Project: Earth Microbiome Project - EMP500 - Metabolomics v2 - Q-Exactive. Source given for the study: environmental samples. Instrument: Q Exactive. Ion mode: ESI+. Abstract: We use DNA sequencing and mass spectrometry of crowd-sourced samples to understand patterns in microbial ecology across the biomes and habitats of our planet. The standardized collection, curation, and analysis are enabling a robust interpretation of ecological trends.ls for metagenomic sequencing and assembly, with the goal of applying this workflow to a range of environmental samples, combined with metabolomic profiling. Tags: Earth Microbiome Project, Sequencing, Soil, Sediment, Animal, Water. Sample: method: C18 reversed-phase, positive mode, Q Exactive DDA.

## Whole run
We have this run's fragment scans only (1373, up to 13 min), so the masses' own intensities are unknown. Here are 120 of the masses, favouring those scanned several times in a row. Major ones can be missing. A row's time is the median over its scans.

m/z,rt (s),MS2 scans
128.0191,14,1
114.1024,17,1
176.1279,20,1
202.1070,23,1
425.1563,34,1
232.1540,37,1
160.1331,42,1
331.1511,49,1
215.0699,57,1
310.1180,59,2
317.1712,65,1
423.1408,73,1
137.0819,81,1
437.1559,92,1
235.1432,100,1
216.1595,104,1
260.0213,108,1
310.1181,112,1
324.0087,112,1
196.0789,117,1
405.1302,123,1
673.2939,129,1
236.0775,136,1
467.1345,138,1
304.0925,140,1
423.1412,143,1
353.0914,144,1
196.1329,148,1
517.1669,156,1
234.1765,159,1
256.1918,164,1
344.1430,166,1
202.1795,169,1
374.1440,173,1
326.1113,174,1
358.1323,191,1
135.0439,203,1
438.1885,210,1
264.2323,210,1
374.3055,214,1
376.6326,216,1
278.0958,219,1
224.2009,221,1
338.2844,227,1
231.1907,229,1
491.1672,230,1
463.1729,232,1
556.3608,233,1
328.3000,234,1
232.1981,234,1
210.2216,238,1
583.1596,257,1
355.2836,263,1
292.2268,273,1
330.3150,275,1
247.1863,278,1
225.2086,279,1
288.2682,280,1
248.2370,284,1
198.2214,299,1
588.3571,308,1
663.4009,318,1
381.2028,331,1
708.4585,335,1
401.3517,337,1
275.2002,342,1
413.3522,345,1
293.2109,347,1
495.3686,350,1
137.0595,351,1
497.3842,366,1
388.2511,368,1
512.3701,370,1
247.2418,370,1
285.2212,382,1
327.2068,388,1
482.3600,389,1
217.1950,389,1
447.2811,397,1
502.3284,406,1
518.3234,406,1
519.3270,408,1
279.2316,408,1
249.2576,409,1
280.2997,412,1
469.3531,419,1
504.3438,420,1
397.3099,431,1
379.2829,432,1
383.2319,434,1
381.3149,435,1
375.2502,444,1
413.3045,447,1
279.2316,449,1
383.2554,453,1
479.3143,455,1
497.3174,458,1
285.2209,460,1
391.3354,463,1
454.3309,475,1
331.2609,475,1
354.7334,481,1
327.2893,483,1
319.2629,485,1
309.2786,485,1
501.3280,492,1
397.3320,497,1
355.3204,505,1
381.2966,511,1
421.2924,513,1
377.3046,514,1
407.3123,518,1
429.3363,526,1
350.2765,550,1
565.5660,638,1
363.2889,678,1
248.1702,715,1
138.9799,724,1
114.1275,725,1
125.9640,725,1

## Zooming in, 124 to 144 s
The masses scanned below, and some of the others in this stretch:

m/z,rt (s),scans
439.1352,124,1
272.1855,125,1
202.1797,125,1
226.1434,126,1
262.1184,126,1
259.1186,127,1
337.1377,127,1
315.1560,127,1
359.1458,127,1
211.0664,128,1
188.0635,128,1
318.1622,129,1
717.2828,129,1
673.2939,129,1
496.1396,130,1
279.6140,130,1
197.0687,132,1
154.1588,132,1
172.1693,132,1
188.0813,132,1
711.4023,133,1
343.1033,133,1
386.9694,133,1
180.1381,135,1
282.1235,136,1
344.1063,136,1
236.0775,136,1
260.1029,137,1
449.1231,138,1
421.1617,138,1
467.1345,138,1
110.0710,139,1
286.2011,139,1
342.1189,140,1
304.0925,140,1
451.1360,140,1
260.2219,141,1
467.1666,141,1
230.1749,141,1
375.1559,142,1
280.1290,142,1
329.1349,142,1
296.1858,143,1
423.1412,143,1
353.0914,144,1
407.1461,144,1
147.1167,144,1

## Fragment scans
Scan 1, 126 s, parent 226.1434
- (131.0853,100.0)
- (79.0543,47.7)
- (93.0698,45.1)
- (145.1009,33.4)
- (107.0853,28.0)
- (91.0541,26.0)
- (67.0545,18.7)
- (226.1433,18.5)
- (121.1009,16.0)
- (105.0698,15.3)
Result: Composition C12H20NO3+; not identified further.
Peak formulas, by exact mass: 226.1433 C12H20NO3+ precursor | 145.1009 C11H13+ | 131.0853 C10H11+ | 107.0853 C8H11+ loss of C4H9NO3 | 105.0698 C8H9+ loss of C4H11NO3 | 93.0698 C7H9+ loss of C5H11NO3 | 91.0541 C7H7+ loss of C5H13NO3 | 79.0543 C6H7+ loss of C6H13NO3 | 67.0545 C5H7+ loss of C7H13NO3

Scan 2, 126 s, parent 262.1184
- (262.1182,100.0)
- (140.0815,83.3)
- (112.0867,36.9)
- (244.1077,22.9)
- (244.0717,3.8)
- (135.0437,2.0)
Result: Composition C13H16N3O3+; not identified further.
Peak formulas, by exact mass: 262.1182 C13H16N3O3+ precursor | 244.1077 C13H14N3O2+ loss of H2O | 140.0815 C6H10N3O+ loss of C7H6O2 | 112.0867 C5H10N3+ loss of C8H6O3

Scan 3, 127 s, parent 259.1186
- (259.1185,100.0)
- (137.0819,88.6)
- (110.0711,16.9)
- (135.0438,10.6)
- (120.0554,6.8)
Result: Precursor ion composition C13H15N4O2+; no structure assigned.
Peak formulas, by exact mass: 259.1185 C13H15N4O2+ precursor | 137.0819 C6H9N4+ loss of C7H6O2 | 135.0438 C8H7O2+ loss of C5H8N4 | 120.0554 C6H6N3+ loss of C7H9NO2 | 110.0711 C5H8N3+ loss of C8H7NO2

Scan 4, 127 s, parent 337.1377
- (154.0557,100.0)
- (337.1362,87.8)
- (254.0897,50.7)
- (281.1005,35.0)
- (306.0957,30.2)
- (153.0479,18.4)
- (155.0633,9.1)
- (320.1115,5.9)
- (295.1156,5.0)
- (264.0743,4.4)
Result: Composition C15H18N6NaO2+; not identified further. This ion alone may not settle the call.

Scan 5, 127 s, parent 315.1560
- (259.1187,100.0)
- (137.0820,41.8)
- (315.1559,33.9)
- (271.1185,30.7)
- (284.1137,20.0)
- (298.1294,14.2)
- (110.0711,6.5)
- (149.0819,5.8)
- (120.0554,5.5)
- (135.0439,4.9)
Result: Likely formula C15H18N6O2 ([M+H]+, ion C15H19N6O2+). Class: Benzodioxoles.
Peak formulas, by exact mass: 315.1559 C15H19N6O2+ precursor | 298.1294 C15H16N5O2+ loss of NH3 | 284.1137 C14H14N5O2+ loss of CH5N | 271.1185 C14H15N4O2+ loss of CH4N2 | 259.1187 C13H15N4O2+ loss of C2H4N2 | 149.0819 C7H9N4+ loss of C8H10N2O2 | 137.0820 C6H9N4+ loss of C9H10N2O2 | 135.0439 C8H7O2+ loss of C7H12N6 | 120.0554 C6H6N3+ loss of C9H13N3O2 | 110.0711 C5H8N3+

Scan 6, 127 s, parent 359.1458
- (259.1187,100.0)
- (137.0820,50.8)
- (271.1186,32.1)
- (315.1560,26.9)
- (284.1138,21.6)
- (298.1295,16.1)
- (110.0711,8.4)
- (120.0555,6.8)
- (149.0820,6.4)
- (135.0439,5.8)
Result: Tentative composition C16H19N6O4+. This ion alone may not settle the call.
Peak formulas, by exact mass: 315.1560 C15H19N6O2+ loss of CO2 | 298.1295 C15H16N5O2+ loss of CH3NO2 | 284.1138 C14H14N5O2+ loss of C2H5NO2 | 271.1186 C14H15N4O2+ loss of C2H4N2O2 | 259.1187 C13H15N4O2+ loss of C3H4N2O2 | 149.0820 C7H9N4+ | 137.0820 C6H9N4+ | 135.0439 C8H7O2+ | 120.0555 C6H6N3+ | 110.0711 C5H8N3+

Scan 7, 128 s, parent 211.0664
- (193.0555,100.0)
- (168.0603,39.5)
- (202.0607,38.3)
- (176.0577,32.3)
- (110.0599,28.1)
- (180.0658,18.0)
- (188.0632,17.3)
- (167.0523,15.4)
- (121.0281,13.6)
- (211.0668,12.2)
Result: Losses from the precursor: H2O to 193.0555, HNCO to 168.0603. Fragments with one fitting formula: 110.0599 C6H8NO+.

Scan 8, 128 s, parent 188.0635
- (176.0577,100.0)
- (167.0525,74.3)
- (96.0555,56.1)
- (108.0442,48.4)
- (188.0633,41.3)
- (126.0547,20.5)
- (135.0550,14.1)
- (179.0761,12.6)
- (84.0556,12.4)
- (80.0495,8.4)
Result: No annotation.

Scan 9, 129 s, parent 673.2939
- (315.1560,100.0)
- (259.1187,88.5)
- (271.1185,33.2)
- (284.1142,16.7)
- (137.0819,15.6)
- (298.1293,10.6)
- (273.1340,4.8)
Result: Level 4: C23H47F2N4O16+.
Peak formulas, by exact mass: 298.1293 C11H21FNO7+ | 284.1142 C10H19FNO7+ | 137.0819 C6H9N4+

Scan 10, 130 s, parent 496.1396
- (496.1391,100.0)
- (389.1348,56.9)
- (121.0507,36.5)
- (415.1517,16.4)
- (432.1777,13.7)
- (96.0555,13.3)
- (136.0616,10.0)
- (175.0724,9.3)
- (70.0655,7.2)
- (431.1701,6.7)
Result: Fragments with one fitting formula: 136.0616 C5H6N5+, 121.0507 C5H5N4+, 96.0555 C4H6N3+, 70.0655 C4H8N+. Possible markers: 136.0616 (protonated adenine).

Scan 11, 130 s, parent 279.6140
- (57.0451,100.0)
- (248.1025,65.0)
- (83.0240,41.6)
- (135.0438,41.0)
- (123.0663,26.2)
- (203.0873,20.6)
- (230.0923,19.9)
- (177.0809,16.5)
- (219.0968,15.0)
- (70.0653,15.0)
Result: Fragments with one fitting formula: 70.0653 C4H8N+.

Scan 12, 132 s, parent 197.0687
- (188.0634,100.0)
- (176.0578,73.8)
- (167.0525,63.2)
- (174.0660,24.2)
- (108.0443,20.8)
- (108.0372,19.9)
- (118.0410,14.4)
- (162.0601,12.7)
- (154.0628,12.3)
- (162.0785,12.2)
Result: Losses from the precursor: HNCO to 154.0628. Fragments with one fitting formula: 108.0443 C6H6NO+.

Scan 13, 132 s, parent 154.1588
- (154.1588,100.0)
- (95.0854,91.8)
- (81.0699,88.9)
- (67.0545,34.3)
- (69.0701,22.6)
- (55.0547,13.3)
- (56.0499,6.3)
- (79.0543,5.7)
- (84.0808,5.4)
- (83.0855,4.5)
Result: Composition C10H20N+; not identified further.
Peak formulas, by exact mass: 154.1588 C10H20N+ precursor | 95.0854 C7H11+ loss of C3H9N | 84.0808 C5H10N+ loss of C5H10 | 83.0855 C6H11+ loss of C4H9N | 81.0699 C6H9+ loss of C4H11N | 79.0543 C6H7+ | 69.0701 C5H9+ loss of C5H11N | 67.0545 C5H7+ loss of C5H13N | 56.0499 C3H6N+ loss of C7H14 | 55.0547 C4H7+ loss of C6H13N

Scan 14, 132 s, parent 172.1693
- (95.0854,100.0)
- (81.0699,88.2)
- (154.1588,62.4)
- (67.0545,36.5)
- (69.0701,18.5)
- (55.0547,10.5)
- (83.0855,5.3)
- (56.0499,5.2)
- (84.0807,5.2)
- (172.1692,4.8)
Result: Likely formula C10H21NO ([M+H]+, ion C10H22NO+).
Peak formulas, by exact mass: 172.1692 C10H22NO+ precursor | 154.1588 C10H20N+ loss of H2O | 95.0854 C7H11+ | 84.0807 C5H10N+ loss of C5H12O | 83.0855 C6H11+ loss of C4H11NO | 81.0699 C6H9+ | 69.0701 C5H9+ loss of C5H13NO | 67.0545 C5H7+ | 56.0499 C3H6N+ loss of C7H16O | 55.0547 C4H7+ loss of C6H15NO

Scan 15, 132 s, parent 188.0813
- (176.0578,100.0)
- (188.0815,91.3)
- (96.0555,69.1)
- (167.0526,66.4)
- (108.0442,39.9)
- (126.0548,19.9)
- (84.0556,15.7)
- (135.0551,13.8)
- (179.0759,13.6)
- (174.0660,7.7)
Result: Fragments with one fitting formula: 108.0442 C6H6NO+, 96.0555 C4H6N3+, 84.0556 C3H6N3+.

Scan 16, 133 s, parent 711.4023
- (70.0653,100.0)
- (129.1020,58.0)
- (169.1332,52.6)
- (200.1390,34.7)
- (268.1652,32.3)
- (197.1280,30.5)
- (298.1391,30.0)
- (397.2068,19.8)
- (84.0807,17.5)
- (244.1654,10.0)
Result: Tentative composition C30H56N8NaO10+. This ion alone may not settle the call.
Peak formulas, by exact mass: 268.1652 C13H22N3O3+ | 244.1654 C11H22N3O3+ | 200.1390 C9H18N3O2+ | 197.1280 C10H17N2O2+ | 169.1332 C9H17N2O+ | 129.1020 C6H13N2O+ | 84.0807 C5H10N+ | 70.0653 C4H8N+

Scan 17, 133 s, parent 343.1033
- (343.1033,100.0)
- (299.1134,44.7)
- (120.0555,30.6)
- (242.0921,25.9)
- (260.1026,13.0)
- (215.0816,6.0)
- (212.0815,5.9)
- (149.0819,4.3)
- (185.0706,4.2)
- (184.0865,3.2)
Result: Formula candidates: C16H15N4O5+ 0.64. The first would be C16H14N4O5 as [M+H]+. Assuming C16H15N4O5+: assigned ions: 299.1134 C15H15N4O3+, 260.1026 C13H14N3O3+, 242.0921 C13H12N3O2+, 215.0816 C12H11N2O2+, 212.0815 C12H10N3O+, 185.0706 C11H9N2O+, 184.0865 C11H10N3+, 149.0819 C7H9N4+, 120.0555 C6H6N3+. Losses from the precursor: CO2 to 299.1134.

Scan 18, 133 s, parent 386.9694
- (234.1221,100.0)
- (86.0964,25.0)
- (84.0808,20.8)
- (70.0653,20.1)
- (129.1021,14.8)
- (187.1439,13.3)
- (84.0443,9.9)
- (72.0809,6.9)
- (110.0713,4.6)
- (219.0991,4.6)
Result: Fragments with one fitting formula: 129.1021 C6H13N2O+, 86.0964 C5H12N+, 84.0808 C5H10N+, 84.0443 C4H6NO+, 72.0809 C4H10N+, 70.0653 C4H8N+. Possible markers: 86.0964 (leucine or isoleucine immonium), 84.0808 (lysine or pipecolate immonium), 70.0653 (proline immonium).

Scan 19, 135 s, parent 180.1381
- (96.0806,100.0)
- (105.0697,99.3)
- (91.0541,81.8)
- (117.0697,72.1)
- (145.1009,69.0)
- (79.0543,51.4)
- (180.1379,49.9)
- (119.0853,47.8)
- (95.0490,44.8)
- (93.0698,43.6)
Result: Composition C11H18NO+; not identified further.
Peak formulas, by exact mass: 180.1379 C11H18NO+ precursor | 145.1009 C11H13+ loss of H2O + NH3 | 119.0853 C9H11+ loss of C2H7NO | 117.0697 C9H9+ | 105.0697 C8H9+ loss of C3H9NO | 96.0806 C6H10N+ loss of C5H8O | 95.0490 C6H7O+ loss of C5H11N | 93.0698 C7H9+ loss of C4H9NO | 91.0541 C7H7+ loss of C4H11NO | 79.0543 C6H7+ loss of C5H11NO

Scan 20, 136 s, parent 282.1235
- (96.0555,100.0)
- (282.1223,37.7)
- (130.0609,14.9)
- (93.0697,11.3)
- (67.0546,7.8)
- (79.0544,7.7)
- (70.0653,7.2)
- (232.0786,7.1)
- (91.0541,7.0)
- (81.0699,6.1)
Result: Formula candidates: C16H16N3O2+ 0.69. The first would be C16H15N3O2 as [M+H]+. Assuming C16H16N3O2+: assigned product ions: 130.0609 C4H8N3O2+, 96.0555 C4H6N3+, 93.0697 C7H9+, 91.0541 C7H7+, 81.0699 C6H9+, 79.0544 C6H7+, 70.0653 C4H8N+, 67.0546 C5H7+.

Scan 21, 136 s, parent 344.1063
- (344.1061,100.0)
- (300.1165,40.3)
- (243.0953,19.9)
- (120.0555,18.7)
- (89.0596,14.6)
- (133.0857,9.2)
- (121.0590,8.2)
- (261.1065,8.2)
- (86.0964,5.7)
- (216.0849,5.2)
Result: Losses from the precursor: CO2 to 300.1165. Fragments with one fitting formula: 133.0857 C6H13O3+, 120.0555 C6H6N3+, 89.0596 C4H9O2+, 86.0964 C5H12N+. Possible markers: 133.0857 (polyethylene glycol unit), 89.0596 (polyethylene glycol unit).

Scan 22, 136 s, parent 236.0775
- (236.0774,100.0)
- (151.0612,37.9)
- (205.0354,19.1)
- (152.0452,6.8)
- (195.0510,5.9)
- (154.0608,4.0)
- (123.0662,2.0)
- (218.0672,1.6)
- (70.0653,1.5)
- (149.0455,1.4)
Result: Likely formula C9H9N5O3 ([M+H]+, ion C9H10N5O3+).
Peak formulas, by exact mass: 236.0774 C9H10N5O3+ precursor | 218.0672 C9H8N5O2+ loss of H2O | 205.0354 C8H5N4O3+ loss of CH5N | 195.0510 C7H7N4O3+ loss of C2H3N | 154.0608 C6H8N3O2+ loss of C3H2N2O | 152.0452 C6H6N3O2+ loss of C3H4N2O | 151.0612 C6H7N4O+ loss of C3H3NO2 | 123.0662 C5H7N4+ loss of C4H3NO3

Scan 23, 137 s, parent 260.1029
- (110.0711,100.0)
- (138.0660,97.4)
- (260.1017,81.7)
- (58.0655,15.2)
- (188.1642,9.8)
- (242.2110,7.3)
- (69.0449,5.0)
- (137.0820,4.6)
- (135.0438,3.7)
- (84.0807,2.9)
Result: Tentative composition C13H14N3O3+.
Peak formulas, by exact mass: 260.1017 C13H14N3O3+ precursor | 138.0660 C6H8N3O+ loss of C7H6O2 | 110.0711 C5H8N3+ loss of C8H6O3 | 69.0449 C3H5N2+ loss of C10H9NO3 | 58.0655 C3H8N+

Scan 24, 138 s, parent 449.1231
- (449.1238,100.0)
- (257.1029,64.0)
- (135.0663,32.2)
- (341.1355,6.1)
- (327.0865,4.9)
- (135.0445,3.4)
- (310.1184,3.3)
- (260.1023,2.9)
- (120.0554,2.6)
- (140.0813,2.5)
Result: [M+H]+ of C18H20N6O6S; a weak lead is CN1C(=O)C(=Nc2nc(Cc3ccc4c(c3)OCO4)cn2C)NC1=NCCS(=O)(=O)O or something close to it.
Candidates for C18H20N6O6S [M+H]+, with the chance of each: CN1C(=O)C(=Nc2nc(Cc3ccc4c(c3)OCO4)cn2C)NC1=NCCS(=O)(=O)O, p=28% | none of these, p=72%
Peak formulas, by exact mass: 449.1238 C18H21N6O6S+ precursor | 341.1355 C16H17N6O3+ loss of C2H4O3S | 327.0865 C11H15N6O4S+ loss of C7H6O2 | 310.1184 C17H16N3O3+ loss of CH5N3O3S | 135.0663 C6H7N4+ | 120.0554 C6H6N3+

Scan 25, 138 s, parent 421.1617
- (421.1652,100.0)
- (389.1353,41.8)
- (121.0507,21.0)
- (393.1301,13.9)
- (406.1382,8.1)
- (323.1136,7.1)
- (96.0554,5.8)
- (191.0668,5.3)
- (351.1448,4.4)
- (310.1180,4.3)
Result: Formula candidates: C21H21N6O4+ 0.30. Losses from the precursor: C2H4 to 393.1301, CH4O to 389.1353. Fragments with one fitting formula: 121.0507 C5H5N4+, 96.0554 C4H6N3+.

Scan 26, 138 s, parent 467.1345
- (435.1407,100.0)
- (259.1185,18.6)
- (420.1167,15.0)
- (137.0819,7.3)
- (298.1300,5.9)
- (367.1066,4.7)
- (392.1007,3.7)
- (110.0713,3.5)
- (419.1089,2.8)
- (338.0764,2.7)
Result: Tentative composition C18H23N6O7S+. This ion alone may not settle the call.

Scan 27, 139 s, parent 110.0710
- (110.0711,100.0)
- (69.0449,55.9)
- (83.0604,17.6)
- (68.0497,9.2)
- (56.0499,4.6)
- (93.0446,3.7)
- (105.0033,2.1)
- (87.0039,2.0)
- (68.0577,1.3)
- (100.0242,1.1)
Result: Composition C5H8N3+; not identified further.
Peak formulas, by exact mass: 110.0711 C5H8N3+ precursor | 93.0446 C5H5N2+ loss of NH3 | 83.0604 C4H7N2+ loss of HCN | 69.0449 C3H5N2+ loss of C2H3N | 68.0497 C4H6N+ loss of CH2N2 | 56.0499 C3H6N+ loss of C2H2N2

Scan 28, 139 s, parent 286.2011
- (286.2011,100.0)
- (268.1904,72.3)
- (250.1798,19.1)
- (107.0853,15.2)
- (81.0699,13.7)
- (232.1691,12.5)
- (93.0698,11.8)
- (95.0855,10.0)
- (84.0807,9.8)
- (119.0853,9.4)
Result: Composition C15H28NO4+; not identified further.
Peak formulas, by exact mass: 286.2011 C15H28NO4+ precursor | 268.1904 C15H26NO3+ loss of H2O | 250.1798 C15H24NO2+ loss of 2 H2O | 232.1691 C15H22NO+ loss of 3 H2O | 119.0853 C9H11+ | 107.0853 C8H11+ loss of C7H17NO4 | 95.0855 C7H11+ loss of C8H17NO4 | 93.0698 C7H9+ loss of C8H19NO4 | 84.0807 C5H10N+ | 81.0699 C6H9+

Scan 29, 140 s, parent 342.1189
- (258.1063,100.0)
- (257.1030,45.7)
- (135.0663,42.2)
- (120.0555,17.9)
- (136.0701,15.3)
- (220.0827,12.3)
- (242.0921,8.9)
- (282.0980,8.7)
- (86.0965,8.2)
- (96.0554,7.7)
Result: Likely formula C16H15N5O4 ([M+H]+, ion C16H16N5O4+).
Peak formulas, by exact mass: 282.0980 C14H12N5O2+ loss of C2H4O2 | 257.1030 C13H13N4O2+ loss of C3H3NO2 | 242.0921 C13H12N3O2+ loss of C3H4N2O2 | 220.0827 C9H10N5O2+ loss of C7H6O2 | 135.0663 C6H7N4+ | 120.0555 C6H6N3+ | 96.0554 C4H6N3+

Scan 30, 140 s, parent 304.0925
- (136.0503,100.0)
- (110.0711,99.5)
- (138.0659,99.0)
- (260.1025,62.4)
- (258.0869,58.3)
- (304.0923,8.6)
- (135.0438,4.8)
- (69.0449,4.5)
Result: Likely formula C14H13N3O5 ([M+H]+, ion C14H14N3O5+). Class: Carboxylic acids and derivatives.
Peak formulas, by exact mass: 304.0923 C14H14N3O5+ precursor | 260.1025 C13H14N3O3+ loss of CO2 | 258.0869 C13H12N3O3+ loss of CH2O2 | 138.0659 C6H8N3O+ loss of C8H6O4 | 136.0503 C6H6N3O+ loss of C8H8O4 | 135.0438 C8H7O2+ loss of C6H7N3O3 | 110.0711 C5H8N3+ loss of C9H6O5 | 69.0449 C3H5N2+

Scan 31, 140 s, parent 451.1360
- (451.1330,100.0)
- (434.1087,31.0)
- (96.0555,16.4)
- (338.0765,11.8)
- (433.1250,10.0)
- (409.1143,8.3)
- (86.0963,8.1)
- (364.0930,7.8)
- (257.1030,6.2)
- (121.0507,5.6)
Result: Formula candidates: C21H19N6O6+ 0.83. The first would be C21H18N6O6 as [M+H]+. Assuming C21H19N6O6+: fragments: 434.1087 C21H16N5O6+, 433.1250 C21H17N6O5+, 409.1143 C20H17N4O6+, 364.0930 C19H14N3O5+, 338.0765 C17H12N3O5+, 257.1030 C13H13N4O2+, 121.0507 C5H5N4+, 96.0555 C4H6N3+. Losses from the precursor: NH3 to 434.1087, H2O to 433.1250.

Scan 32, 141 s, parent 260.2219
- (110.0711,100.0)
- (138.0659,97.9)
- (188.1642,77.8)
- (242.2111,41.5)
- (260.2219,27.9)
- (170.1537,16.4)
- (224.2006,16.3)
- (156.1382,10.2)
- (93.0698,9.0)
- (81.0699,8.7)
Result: Tentative composition C14H30NO3+.

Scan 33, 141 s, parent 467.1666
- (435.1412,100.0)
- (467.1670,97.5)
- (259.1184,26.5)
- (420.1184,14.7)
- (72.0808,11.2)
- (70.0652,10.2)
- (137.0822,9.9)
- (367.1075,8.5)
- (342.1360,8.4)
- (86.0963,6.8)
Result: Formula candidates: C22H23N6O6+ 0.23. Losses from the precursor: CH4O to 435.1412. Fragments with one fitting formula: 137.0822 C6H9N4+, 86.0963 C5H12N+, 72.0808 C4H10N+, 70.0652 C4H8N+.

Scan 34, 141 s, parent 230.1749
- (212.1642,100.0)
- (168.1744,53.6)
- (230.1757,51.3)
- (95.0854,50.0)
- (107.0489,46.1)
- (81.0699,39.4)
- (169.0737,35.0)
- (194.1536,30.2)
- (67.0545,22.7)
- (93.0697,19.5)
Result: Likely formula C12H23NO3 ([M+H]+, ion C12H24NO3+).
Peak formulas, by exact mass: 230.1757 C12H24NO3+ precursor | 212.1642 C12H22NO2+ loss of H2O | 194.1536 C12H20NO+ loss of 2 H2O | 168.1744 C11H22N+ loss of CH2O3 | 107.0489 C7H7O+ | 95.0854 C7H11+ loss of C5H13NO3 | 93.0697 C7H9+ | 81.0699 C6H9+ loss of C6H15NO3 | 67.0545 C5H7+ loss of C7H17NO3

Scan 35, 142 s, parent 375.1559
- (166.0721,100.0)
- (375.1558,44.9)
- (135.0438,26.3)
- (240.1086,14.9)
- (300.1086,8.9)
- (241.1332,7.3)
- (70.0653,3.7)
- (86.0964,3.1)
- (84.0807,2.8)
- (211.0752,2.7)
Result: Formula candidates: C20H19N6O2+ 0.14. Fragments with one fitting formula: 166.0721 C6H8N5O+.

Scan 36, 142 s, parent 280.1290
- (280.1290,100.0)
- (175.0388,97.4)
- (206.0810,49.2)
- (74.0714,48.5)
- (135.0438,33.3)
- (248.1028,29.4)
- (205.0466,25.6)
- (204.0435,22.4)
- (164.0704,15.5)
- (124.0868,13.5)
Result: Likely formula C13H17N3O4 ([M+H]+, ion C13H18N3O4+).
Peak formulas, by exact mass: 280.1290 C13H18N3O4+ precursor | 248.1028 C12H14N3O3+ loss of CH4O | 206.0810 C11H12NO3+ loss of C2H6N2O | 175.0388 C10H7O3+ loss of C3H11N3O | 164.0704 C9H10NO2+ loss of C4H8N2O2 | 135.0438 C8H7O2+ loss of C5H11N3O2 | 124.0868 C6H10N3+ loss of C7H8O4

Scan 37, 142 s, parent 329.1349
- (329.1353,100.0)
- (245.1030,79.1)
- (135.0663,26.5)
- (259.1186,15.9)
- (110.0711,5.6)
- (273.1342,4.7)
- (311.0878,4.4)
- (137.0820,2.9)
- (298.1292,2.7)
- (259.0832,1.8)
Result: Fragments with one fitting formula: 135.0663 C6H7N4+, 110.0711 C5H8N3+.

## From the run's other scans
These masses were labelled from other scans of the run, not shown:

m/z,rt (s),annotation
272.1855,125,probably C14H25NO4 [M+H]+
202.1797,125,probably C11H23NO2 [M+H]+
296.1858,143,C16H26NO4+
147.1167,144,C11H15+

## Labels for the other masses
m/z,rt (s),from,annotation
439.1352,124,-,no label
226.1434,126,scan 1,C12H20NO3+
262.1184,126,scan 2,C13H16N3O3+
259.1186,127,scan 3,C13H15N4O2+
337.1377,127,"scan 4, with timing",probably [M+Na]+ of the molecule that gives 315.1560 (C15H18N6O2)
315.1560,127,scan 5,probably C15H18N6O2 [M+H]+
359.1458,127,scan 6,tentatively C16H19N6O4+
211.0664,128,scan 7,no label
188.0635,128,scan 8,no label
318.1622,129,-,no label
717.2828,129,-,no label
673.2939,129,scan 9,C23H47F2N4O16+
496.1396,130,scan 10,no label
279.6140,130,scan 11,no label
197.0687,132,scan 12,no label
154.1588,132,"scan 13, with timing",probably [M+H-H2O]+ of the molecule that gives 172.1693 (C10H21NO)
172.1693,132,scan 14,probably C10H21NO [M+H]+
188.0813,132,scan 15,no label
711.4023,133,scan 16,tentatively C30H56N8NaO10+
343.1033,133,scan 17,no label
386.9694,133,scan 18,no label
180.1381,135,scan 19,C11H18NO+
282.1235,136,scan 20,no label
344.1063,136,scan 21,no label
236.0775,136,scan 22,probably C9H9N5O3 [M+H]+
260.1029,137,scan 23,tentatively C13H14N3O3+
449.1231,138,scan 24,"tentatively CN1C(=O)C(=Nc2nc(Cc3ccc4c(c3)OCO4)cn2C)NC1=NCCS(=O)(=O)O or an isomer, C18H20N6O6S [M+H]+"
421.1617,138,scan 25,no label
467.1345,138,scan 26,tentatively C18H23N6O7S+
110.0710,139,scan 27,C5H8N3+
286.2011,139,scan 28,C15H28NO4+
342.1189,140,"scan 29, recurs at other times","probably C16H15N5O4 [M+H]+ (perhaps background, or a peak's tail)"
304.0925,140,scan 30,probably C14H13N3O5 [M+H]+
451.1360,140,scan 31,no label
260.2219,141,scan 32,tentatively C14H30NO3+
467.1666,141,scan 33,no label
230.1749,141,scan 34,probably C12H23NO3 [M+H]+
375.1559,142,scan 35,no label
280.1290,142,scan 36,probably C13H17N3O4 [M+H]+
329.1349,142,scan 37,no label
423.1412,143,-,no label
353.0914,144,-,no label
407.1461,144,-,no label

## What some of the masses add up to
- At 127 s, 2 masses probably come from one molecule, C15H18N6O2: 315.1560 [M+H]+ and 337.1377 [M+Na]+.
- At 132 s, 2 masses probably come from one molecule, C10H21NO: 172.1693 [M+H]+ and 154.1588 [M+H-H2O]+.